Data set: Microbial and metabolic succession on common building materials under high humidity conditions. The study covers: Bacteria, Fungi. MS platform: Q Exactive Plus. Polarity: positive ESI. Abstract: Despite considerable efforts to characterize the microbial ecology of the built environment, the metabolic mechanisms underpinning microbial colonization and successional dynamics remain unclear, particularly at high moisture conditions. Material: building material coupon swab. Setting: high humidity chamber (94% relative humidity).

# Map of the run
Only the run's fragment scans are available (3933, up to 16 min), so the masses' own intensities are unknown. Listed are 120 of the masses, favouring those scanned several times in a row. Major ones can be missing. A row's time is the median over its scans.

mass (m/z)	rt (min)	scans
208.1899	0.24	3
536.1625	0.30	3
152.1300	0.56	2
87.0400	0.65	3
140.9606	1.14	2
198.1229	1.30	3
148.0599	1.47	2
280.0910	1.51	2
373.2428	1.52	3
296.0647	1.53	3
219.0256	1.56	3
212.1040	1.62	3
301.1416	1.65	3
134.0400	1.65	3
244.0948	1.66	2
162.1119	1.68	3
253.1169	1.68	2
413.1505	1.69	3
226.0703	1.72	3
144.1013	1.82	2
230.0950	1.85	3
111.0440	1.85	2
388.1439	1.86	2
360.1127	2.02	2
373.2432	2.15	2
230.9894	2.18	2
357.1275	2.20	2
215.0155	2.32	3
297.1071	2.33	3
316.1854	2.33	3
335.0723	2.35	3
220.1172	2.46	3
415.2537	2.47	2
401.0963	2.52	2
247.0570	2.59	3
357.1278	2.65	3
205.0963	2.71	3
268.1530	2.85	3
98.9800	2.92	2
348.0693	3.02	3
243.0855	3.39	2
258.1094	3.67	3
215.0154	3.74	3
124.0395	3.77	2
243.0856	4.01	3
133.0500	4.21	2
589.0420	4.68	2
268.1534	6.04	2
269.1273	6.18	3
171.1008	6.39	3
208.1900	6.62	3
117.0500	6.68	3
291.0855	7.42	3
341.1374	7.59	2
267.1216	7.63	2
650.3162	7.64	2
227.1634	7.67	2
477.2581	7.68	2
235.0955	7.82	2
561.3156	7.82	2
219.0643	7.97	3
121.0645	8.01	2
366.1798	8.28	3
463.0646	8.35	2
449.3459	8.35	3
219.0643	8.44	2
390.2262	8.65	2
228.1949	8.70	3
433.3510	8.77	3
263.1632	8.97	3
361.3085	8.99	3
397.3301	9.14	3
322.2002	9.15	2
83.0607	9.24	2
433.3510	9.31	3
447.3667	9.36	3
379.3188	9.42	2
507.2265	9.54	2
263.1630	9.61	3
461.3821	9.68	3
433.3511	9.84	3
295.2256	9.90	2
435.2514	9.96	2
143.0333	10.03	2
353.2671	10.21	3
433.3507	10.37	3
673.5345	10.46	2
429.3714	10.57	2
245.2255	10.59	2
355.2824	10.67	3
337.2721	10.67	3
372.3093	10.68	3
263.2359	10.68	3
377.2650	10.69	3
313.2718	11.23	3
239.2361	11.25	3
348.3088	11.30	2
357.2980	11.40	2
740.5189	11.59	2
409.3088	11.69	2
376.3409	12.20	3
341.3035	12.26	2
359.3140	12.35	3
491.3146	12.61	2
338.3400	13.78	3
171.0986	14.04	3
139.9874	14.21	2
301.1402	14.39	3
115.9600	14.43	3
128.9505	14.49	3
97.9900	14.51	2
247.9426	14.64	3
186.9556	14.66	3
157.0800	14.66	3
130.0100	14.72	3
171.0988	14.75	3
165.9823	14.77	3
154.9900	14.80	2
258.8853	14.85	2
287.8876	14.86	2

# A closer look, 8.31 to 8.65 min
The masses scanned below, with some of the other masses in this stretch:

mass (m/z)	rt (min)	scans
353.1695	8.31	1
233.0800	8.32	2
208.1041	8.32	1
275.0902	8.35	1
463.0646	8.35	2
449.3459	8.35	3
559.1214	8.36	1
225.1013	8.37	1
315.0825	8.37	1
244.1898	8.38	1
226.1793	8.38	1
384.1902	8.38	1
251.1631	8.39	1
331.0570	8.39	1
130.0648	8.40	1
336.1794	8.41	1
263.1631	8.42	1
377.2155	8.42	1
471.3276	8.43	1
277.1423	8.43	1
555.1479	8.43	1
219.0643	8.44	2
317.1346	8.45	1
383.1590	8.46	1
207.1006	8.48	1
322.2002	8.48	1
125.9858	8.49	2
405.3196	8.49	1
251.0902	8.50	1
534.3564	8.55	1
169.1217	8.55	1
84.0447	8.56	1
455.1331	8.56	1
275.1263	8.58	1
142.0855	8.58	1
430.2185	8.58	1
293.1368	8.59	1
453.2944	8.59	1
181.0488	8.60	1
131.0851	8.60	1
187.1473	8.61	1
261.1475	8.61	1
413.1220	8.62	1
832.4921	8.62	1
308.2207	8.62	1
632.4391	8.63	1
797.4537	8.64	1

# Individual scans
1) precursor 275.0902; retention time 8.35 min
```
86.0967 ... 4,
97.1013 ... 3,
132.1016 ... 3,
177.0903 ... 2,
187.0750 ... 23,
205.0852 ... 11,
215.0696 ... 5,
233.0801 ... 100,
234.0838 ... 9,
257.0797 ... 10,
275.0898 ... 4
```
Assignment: The ion is C15H15O5+.
Peaks: 275.0898 C15H15O5+ (precursor); 257.0797 C15H13O4+ (H2O lost); 233.0801 C13H13O4+ (C2H2O lost); 215.0696 C13H11O3+ (C2H4O2 lost); 205.0852 C12H13O3+ (C3H2O2 lost); 187.0750 C12H11O2+ (C3H4O3 lost)

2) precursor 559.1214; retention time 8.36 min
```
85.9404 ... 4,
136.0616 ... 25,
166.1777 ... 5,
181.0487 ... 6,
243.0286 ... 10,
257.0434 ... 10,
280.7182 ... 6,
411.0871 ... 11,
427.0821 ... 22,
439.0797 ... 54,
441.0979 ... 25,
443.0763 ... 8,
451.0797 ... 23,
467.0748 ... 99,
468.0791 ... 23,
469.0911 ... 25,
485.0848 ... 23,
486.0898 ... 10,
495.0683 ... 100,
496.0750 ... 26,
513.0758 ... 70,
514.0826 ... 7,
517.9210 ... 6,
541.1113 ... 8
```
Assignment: C30H23O11+; most likely C30H22O11 as [M+H]+. No structure assigned.
Peaks: 541.1113 C30H21O10+ (H2O lost); 495.0683 C28H15O9+; 485.0848 C27H17O9+ (C3H6O2 lost); 469.0911 C27H17O8+ (C3H6O3 lost); 467.0748 C27H15O8+ (C3H8O3 lost); 451.0797 C27H15O7+; 443.0763 C25H15O8+; 441.0979 C26H17O7+; 439.0797 C26H15O7+; 427.0821 C25H15O7+; 411.0871 C25H15O6+; 257.0434 C14H9O5+; 243.0286 C13H7O5+; 181.0487 C9H9O4+

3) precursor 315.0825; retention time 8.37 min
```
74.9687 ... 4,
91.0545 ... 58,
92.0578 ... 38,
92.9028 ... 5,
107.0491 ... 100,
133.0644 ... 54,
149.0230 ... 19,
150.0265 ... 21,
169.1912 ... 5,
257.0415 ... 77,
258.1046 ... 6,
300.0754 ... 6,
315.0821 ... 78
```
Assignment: Best ion formula, uncertain: C15H16NaO6+.
Peaks: 315.0821 C15H16NaO6+ (precursor); 257.0415 C12H10NaO5+ (C3H6O lost); 149.0230 C8H5O3+; 133.0644 C9H9O+; 107.0491 C7H7O+; 91.0545 C7H7+
Chance of each structure for C15H16O6 [M+Na]+: COc1ccc(C=C2C(=O)OC(C)(C)OC2=O)cc1OC, p=0.11; none of these, p=0.89

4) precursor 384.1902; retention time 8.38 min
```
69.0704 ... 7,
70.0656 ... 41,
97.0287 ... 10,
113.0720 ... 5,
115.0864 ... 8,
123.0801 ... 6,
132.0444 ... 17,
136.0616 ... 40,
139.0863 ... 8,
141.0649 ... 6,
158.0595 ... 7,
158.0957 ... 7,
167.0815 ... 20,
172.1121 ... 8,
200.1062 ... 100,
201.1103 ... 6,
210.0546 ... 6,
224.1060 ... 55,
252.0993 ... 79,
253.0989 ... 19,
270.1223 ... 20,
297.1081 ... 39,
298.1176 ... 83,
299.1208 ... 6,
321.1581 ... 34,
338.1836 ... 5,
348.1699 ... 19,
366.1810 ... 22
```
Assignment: C21H26N3O4+; most likely C21H25N3O4 as [M+H]+. No structure assigned.
Peaks: 366.1810 C21H24N3O3+ (H2O lost); 348.1699 C21H22N3O2+ (2 H2O lost); 321.1581 C20H21N2O2+ (CH5NO2 lost); 298.1176 C16H16N3O3+ (C5H10O lost); 270.1223 C15H16N3O2+; 224.1060 C15H14NO+; 210.0546 C13H8NO2+; 200.1062 C13H14NO+; 172.1121 C12H14N+; 167.0815 C8H11N2O2+; 158.0957 C11H12N+; 158.0595 C10H8NO+; 141.0649 C6H9N2O2+; 139.0863 C7H11N2O+; 132.0444 C8H6NO+; 123.0801 C8H11O+; 115.0864 C5H11N2O+; 97.0287 C5H5O2+; 70.0656 C4H8N+; 69.0704 C5H9+

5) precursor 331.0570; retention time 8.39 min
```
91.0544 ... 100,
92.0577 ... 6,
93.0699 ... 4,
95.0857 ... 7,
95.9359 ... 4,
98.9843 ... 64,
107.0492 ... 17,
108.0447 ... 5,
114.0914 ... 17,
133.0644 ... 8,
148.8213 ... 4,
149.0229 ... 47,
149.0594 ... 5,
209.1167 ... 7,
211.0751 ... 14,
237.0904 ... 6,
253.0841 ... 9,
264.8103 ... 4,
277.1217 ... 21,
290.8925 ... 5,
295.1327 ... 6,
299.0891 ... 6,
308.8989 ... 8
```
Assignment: Low-mass fragments fit 114.0914 C6H12NO+, 107.0492 C7H7O+, 95.0857 C7H11+, 91.0544 C7H7+. Often a marker: 91.0544 (benzyl or tropylium); isomers are possible.

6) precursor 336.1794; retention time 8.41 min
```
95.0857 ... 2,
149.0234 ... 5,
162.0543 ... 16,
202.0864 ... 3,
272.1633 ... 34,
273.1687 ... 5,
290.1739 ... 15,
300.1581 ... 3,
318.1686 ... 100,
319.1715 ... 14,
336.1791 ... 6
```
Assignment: C18H26NO5+; most likely C18H25NO5 as [M+H]+. No structure assigned.
Peaks: 336.1791 C18H26NO5+ (precursor); 318.1686 C18H24NO4+ (H2O lost); 290.1739 C17H24NO3+ (CH2O2 lost); 272.1633 C17H22NO2+ (CH2O2 + H2O lost); 162.0543 C9H8NO2+; 149.0234 C8H5O3+

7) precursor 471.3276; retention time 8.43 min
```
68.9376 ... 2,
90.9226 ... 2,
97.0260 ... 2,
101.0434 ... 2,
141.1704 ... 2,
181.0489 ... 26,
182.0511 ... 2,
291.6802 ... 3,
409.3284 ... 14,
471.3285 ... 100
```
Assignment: Candidate ion formulas, none certain: C24H48NaO7+ 0.12.

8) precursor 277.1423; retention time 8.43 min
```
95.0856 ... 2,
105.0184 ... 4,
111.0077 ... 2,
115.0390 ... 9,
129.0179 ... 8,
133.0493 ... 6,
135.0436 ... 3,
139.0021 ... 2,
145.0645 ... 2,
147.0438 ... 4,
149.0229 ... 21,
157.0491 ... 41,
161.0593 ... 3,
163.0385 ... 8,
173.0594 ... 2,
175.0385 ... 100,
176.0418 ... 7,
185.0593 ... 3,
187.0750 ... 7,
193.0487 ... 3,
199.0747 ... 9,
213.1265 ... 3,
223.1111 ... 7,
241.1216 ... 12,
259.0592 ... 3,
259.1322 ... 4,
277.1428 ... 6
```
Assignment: The ion is C16H21O4+.
Peaks: 277.1428 C16H21O4+ (precursor); 259.1322 C16H19O3+ (H2O lost); 241.1216 C16H17O2+ (2 H2O lost); 223.1111 C16H15O+ (3 H2O lost); 199.0747 C13H11O2+; 187.0750 C12H11O2+ (C4H10O2 lost); 175.0385 C10H7O3+; 163.0385 C9H7O3+; 157.0491 C7H9O4+; 149.0229 C8H5O3+; 133.0493 C5H9O4+; 129.0179 C5H5O4+; 115.0390 C5H7O3+; 105.0184 C3H5O4+

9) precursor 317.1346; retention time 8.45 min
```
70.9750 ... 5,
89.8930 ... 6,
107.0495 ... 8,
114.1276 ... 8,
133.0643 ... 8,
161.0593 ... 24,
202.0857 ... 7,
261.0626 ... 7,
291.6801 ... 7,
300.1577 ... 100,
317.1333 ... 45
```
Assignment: Best ion formula, uncertain: C16H22NaO5+. This ion alone may not settle the call. Much of the strong signal is not assigned to this ion.

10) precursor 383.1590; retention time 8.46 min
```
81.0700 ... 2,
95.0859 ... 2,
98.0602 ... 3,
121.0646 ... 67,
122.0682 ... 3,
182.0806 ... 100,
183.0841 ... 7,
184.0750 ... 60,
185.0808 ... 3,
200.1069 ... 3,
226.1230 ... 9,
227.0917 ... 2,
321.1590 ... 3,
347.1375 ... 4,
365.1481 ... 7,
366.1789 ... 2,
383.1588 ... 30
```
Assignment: Formula only (level 4): C21H22N2O5, [M+H]+.
Peaks: 383.1588 C21H23N2O5+ (precursor); 365.1481 C21H21N2O4+ (H2O lost); 226.1230 C15H16NO+; 184.0750 C12H10NO+; 182.0806 C9H12NO3+; 121.0646 C8H9O+

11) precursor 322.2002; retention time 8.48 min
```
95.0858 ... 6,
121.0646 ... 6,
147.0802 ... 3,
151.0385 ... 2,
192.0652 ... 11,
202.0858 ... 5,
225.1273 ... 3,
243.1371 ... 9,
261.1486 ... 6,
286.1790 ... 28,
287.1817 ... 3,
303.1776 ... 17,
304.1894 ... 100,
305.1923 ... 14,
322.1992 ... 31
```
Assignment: C18H28NO4+; most likely C18H27NO4 as [M+H]+. No structure assigned.
Peaks: 322.1992 C18H28NO4+ (precursor); 304.1894 C18H26NO3+ (H2O lost); 286.1790 C18H24NO2+ (2 H2O lost); 261.1486 C16H21O3+ (C2H7NO lost); 243.1371 C16H19O2+; 192.0652 C10H10NO3+; 121.0646 C8H9O+; 95.0858 C7H11+

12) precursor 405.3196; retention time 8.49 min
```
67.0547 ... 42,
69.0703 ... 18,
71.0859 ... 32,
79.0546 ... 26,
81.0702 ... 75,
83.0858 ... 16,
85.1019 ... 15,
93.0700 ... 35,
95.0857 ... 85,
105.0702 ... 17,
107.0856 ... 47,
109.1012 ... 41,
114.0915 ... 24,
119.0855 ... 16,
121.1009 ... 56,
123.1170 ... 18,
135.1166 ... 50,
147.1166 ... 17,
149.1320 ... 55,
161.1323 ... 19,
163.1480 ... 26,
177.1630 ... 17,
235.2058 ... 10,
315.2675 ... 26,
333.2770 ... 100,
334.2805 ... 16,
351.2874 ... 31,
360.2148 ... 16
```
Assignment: C22H45O6+; most likely C22H44O6 as [M+H]+. No structure assigned.
Peaks: 351.2874 C22H39O3+ (3 H2O lost); 333.2770 C22H37O2+; 315.2675 C22H35O+; 177.1630 C13H21+; 163.1480 C12H19+; 161.1323 C12H17+; 149.1320 C11H17+; 147.1166 C11H15+; 135.1166 C10H15+; 123.1170 C9H15+; 121.1009 C9H13+; 119.0855 C9H11+; 109.1012 C8H13+; 107.0856 C8H11+; 105.0702 C8H9+; 95.0857 C7H11+; 93.0700 C7H9+; 85.1019 C6H13+; 83.0858 C6H11+; 81.0702 C6H9+; 79.0546 C6H7+; 71.0859 C5H11+; 69.0703 C5H9+; 67.0547 C5H7+
Chance of each structure for C22H44O6 [M+H]+: 3,5,10,14,15-pentahydroxy-12,16-dimethylicosan-2-one, CCCCC(C)C(O)C(O)CC(C)CC(O)CCCCC(O)CC(O)C(C)=O, p=0.11; 9,10,12,13-tetrahydroxydocosanoic acid, CCCCCCCCCC(O)C(O)CC(O)C(O)CCCCCCCC(=O)O, p=0.06; CCCCCCCC(O)C(O)CCC(O)C(O)CCCCCCCCC(=O)O (in silico), p=0.05; none of these, p=0.78

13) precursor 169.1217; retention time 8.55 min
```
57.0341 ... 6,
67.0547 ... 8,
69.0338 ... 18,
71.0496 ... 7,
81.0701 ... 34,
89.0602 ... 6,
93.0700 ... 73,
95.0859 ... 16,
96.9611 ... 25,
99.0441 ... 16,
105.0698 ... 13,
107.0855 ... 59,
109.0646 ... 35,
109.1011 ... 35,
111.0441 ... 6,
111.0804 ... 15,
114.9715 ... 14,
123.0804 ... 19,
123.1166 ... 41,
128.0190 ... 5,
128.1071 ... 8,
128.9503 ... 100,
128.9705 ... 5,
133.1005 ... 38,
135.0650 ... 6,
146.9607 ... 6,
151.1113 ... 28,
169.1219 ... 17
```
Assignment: C10H17O2+; most likely C10H16O2 as [M+H]+. No structure assigned.
Peaks: 169.1219 C10H17O2+ (precursor); 151.1113 C10H15O+ (H2O lost); 133.1005 C10H13+ (2 H2O lost); 123.1166 C9H15+ (CH2O2 lost); 123.0804 C8H11O+ (C2H6O lost); 111.0804 C7H11O+ (C3H6O lost); 111.0441 C6H7O2+ (C4H10 lost); 109.1011 C8H13+ (C2H4O2 lost); 109.0646 C7H9O+ (C3H8O lost); 107.0855 C8H11+ (C2H6O2 lost); 105.0698 C8H9+; 99.0441 C5H7O2+ (C5H10 lost); 95.0859 C7H11+ (C3H6O2 lost); 93.0700 C7H9+ (C3H8O2 lost); 81.0701 C6H9+ (C4H8O2 lost); 71.0496 C4H7O+ (C6H10O lost); 69.0338 C4H5O+; 67.0547 C5H7+; 57.0341 C3H5O+

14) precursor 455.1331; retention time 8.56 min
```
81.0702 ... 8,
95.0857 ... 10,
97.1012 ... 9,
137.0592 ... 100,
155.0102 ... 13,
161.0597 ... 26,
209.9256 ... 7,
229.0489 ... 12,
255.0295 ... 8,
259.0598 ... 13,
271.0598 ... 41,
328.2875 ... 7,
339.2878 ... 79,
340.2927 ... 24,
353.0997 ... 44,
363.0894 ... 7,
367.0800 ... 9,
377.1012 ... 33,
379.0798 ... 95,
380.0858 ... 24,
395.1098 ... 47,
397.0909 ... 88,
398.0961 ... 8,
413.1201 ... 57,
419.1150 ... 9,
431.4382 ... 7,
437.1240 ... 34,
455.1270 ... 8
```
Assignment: Best ion formula, uncertain: C24H23O9+.
Peaks: 437.1240 C24H21O8+ (H2O lost); 397.0909 C21H17O8+ (C3H6O lost); 379.0798 C21H15O7+ (C3H8O2 lost); 377.1012 C22H17O6+ (C2H6O3 lost); 367.0800 C20H15O7+ (C4H8O2 lost); 271.0598 C15H11O5+; 259.0598 C14H11O5+; 229.0489 C13H9O4+; 161.0597 C10H9O2+; 137.0592 C8H9O2+; 97.1012 C7H13+; 95.0857 C7H11+; 81.0702 C6H9+

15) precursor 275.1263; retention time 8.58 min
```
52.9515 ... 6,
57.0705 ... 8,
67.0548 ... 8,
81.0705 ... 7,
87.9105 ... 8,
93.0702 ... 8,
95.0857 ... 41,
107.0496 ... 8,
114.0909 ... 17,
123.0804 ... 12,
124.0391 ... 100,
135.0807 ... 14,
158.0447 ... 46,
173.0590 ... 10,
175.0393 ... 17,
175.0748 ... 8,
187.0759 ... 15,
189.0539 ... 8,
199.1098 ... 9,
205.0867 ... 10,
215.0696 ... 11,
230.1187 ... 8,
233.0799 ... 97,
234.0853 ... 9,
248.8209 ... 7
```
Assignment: The ion is C16H19O4+. This ion alone may not settle the call.
Peaks: 233.0799 C13H13O4+ (C3H6 lost); 215.0696 C13H11O3+ (C3H8O lost); 205.0867 C12H13O3+ (C4H6O lost); 189.0539 C11H9O3+ (C5H10O lost); 187.0759 C12H11O2+ (C4H8O2 lost); 175.0748 C11H11O2+; 175.0393 C10H7O3+; 173.0590 C11H9O2+; 135.0807 C9H11O+; 123.0804 C8H11O+; 107.0496 C7H7O+; 95.0857 C7H11+; 93.0702 C7H9+; 81.0705 C6H9+; 67.0548 C5H7+; 57.0705 C4H9+

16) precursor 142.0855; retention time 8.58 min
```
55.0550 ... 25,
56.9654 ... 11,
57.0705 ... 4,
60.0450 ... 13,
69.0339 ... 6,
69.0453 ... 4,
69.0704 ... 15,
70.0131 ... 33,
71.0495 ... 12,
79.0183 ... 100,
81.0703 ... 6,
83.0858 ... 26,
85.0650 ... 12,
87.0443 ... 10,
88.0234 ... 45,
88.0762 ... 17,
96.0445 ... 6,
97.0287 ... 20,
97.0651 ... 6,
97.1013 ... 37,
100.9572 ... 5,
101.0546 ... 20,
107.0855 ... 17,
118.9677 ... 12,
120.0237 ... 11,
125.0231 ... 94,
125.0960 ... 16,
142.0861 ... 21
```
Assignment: The ion is C7H12NO2+. Possibly formed in the source. Much of the strong signal is not assigned to this ion.

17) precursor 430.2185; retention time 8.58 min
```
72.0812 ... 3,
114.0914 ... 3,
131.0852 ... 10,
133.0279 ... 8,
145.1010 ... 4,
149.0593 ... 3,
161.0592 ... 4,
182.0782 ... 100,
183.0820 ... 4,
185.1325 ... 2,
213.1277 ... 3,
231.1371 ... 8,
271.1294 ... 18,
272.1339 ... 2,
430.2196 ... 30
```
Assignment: [M+Na]+ of C22H33NO6; a weak lead is Berkedrimane B, CC(=O)NC(C(=O)OC1CCC(C)(C)C2CC=C3C(=O)OCC3(O)C12C)C(C)C or something close to it.
Peaks: 430.2196 C22H33NNaO6+ (precursor); 271.1294 C15H20NaO3+; 231.1371 C15H19O2+; 182.0782 C7H13NNaO3+; 161.0592 C10H9O2+; 133.0279 C8H5O2+; 131.0852 C10H11+
Chance of each structure for C22H33NO6 [M+Na]+: Berkedrimane B, CC(=O)NC(C(=O)OC1CCC(C)(C)C2CC=C3C(=O)OCC3(O)C12C)C(C)C, p=0.49; Minioluteumide E, CC(=O)NC(C(=O)OC1CC2C(C)(C)CCC(O)C2(C)C2=C1C(=O)OC2)C(C)C, p=0.10; Minioluteumide D, CC(=O)NC(C(=O)OC1CCC(C)(C)C2CC(O)C3=C(COC3=O)C12C)C(C)C, p=0.05; none of these, p=0.36

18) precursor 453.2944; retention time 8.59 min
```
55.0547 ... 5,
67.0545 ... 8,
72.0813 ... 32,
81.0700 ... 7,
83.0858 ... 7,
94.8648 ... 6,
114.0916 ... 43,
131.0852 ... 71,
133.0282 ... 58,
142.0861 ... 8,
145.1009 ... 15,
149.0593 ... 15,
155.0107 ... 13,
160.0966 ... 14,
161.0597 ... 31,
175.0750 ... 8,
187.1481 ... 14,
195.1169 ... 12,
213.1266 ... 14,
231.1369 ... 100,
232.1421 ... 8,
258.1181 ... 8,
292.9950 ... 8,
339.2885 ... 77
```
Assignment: Best ion formula, uncertain: C24H41N2O6+. This ion alone may not settle the call.
Peaks: 339.2885 C21H39O3+; 231.1369 C15H19O2+; 213.1266 C15H17O+; 195.1169 C15H15+; 187.1481 C14H19+; 175.0750 C11H11O2+; 161.0597 C10H9O2+; 160.0966 C7H14NO3+; 149.0593 C9H9O2+; 145.1009 C11H13+; 142.0861 C7H12NO2+; 133.0282 C8H5O2+; 131.0852 C10H11+; 114.0916 C6H12NO+; 83.0858 C6H11+; 81.0700 C6H9+; 72.0813 C4H10N+; 67.0545 C5H7+; 55.0547 C4H7+

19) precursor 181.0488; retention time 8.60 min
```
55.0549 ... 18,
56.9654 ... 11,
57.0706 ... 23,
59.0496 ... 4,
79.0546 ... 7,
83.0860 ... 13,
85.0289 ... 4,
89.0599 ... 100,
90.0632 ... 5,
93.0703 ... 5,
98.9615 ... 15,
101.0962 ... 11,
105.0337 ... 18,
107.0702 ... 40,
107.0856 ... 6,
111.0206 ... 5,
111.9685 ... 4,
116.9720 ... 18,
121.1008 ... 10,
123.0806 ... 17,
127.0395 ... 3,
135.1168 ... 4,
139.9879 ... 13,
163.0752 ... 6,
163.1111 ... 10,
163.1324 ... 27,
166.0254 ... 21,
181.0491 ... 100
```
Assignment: Best ion formula, uncertain: C9H9O4+.

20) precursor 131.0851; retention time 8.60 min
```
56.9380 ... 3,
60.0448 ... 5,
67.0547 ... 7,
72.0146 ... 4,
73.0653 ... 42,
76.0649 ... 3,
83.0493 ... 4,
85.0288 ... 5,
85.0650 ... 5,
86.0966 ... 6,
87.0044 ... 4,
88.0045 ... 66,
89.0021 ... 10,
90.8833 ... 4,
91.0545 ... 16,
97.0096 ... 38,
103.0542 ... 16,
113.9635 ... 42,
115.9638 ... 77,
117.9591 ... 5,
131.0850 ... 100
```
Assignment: The ion is C10H11+. Possibly formed in the source. Much of the strong signal is not assigned to this ion.

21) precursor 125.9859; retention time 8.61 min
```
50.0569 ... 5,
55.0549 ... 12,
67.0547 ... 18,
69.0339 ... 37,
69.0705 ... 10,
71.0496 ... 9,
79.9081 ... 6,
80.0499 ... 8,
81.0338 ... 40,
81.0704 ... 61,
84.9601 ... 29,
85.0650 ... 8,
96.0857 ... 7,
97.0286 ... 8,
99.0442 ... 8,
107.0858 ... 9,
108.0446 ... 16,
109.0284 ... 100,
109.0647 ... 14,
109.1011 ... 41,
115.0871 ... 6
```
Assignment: Not annotated.

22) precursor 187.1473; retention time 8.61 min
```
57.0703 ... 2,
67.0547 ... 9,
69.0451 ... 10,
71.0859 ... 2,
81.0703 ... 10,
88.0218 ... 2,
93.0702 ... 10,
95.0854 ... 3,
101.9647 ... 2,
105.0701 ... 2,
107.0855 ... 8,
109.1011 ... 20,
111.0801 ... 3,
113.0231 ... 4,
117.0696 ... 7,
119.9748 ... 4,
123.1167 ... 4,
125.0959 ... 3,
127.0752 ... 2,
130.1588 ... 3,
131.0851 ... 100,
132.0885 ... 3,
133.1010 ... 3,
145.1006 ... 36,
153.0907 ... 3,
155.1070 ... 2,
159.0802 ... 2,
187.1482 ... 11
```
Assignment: The ion is C14H19+.
Peaks: 187.1482 C14H19+ (precursor); 145.1006 C11H13+ (C3H6 lost); 131.0851 C10H11+ (C4H8 lost); 117.0696 C9H9+ (C5H10 lost); 109.1011 C8H13+ (C6H6 lost); 107.0855 C8H11+ (C6H8 lost); 93.0702 C7H9+ (C7H10 lost); 81.0703 C6H9+; 67.0547 C5H7+

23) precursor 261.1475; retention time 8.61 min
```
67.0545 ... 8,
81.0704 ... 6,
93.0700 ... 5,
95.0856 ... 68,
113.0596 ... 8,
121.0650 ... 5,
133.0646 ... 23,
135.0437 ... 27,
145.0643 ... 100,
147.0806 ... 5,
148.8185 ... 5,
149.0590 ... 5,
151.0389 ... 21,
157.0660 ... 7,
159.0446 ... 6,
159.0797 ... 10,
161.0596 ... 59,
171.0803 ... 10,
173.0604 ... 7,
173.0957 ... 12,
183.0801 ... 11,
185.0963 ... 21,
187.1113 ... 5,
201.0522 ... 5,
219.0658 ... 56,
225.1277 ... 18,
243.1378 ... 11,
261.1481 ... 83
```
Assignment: The ion is C16H21O3+.
Peaks: 261.1481 C16H21O3+ (precursor); 243.1378 C16H19O2+ (H2O lost); 225.1277 C16H17O+ (2 H2O lost); 187.1113 C13H15O+ (C3H6O2 lost); 185.0963 C13H13O+ (C3H8O2 lost); 183.0801 C13H11O+; 173.0957 C12H13O+ (C4H8O2 lost); 173.0604 C11H9O2+ (C5H12O lost); 171.0803 C12H11O+ (C4H10O2 lost); 161.0596 C10H9O2+; 159.0797 C11H11O+; 159.0446 C10H7O2+; 151.0389 C8H7O3+; 149.0590 C9H9O2+; 147.0806 C10H11O+; 145.0643 C10H9O+; 135.0437 C8H7O2+; 133.0646 C9H9O+; 121.0650 C8H9O+; 113.0596 C6H9O2+; 95.0856 C7H11+; 93.0700 C7H9+; 81.0704 C6H9+; 67.0545 C5H7+

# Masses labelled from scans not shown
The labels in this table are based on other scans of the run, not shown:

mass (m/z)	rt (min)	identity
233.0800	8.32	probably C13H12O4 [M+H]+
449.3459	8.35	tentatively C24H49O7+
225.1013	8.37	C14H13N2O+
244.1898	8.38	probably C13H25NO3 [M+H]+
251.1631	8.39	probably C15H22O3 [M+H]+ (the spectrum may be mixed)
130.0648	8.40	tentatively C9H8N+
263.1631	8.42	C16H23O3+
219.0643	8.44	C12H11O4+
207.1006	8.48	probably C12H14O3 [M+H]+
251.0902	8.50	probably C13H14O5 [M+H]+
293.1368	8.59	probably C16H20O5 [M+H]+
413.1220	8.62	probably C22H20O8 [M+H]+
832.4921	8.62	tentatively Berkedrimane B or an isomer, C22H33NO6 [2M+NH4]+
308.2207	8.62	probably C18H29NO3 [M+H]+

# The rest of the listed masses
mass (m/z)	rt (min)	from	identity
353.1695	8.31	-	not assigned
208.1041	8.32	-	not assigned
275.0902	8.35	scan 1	C15H15O5+
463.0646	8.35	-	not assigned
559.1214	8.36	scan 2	probably C30H22O11 [M+H]+
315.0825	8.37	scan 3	tentatively C15H16NaO6+
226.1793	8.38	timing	probably [M+H-H2O]+ of the molecule that gives 244.1898 (C13H25NO3)
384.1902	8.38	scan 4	probably C21H25N3O4 [M+H]+
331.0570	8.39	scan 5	not assigned
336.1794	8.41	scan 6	probably C18H25NO5 [M+H]+
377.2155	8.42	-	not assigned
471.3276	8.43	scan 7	not assigned
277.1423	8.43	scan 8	C16H21O4+
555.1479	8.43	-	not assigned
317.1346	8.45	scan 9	tentatively C16H22NaO5+ (the spectrum may be mixed)
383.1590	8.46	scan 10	probably C21H22N2O5 [M+H]+
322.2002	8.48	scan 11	probably C18H27NO4 [M+H]+
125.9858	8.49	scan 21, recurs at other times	not assigned (perhaps background, or a peak's tail)
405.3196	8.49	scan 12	probably C22H44O6 [M+H]+
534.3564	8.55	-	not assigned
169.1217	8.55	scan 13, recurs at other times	probably C10H16O2 [M+H]+ (perhaps background, or a peak's tail)
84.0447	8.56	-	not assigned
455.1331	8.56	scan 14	tentatively C24H23O9+
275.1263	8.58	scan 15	probably C16H19O4+
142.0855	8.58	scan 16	probably C7H12NO2+ (the spectrum may be mixed)
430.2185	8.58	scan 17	tentatively Berkedrimane B or an isomer, C22H33NO6 [M+Na]+
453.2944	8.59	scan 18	tentatively C24H41N2O6+
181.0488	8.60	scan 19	tentatively C9H9O4+
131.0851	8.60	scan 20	probably C10H11+ (the spectrum may be mixed)
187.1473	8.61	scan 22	C14H19+
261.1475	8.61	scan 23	C16H21O3+
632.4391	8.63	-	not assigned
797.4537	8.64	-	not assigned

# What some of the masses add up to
- At 8.38 min, 2 masses probably come from one molecule, C13H25NO3: 244.1898 [M+H]+ and 226.1793 [M+H-H2O]+.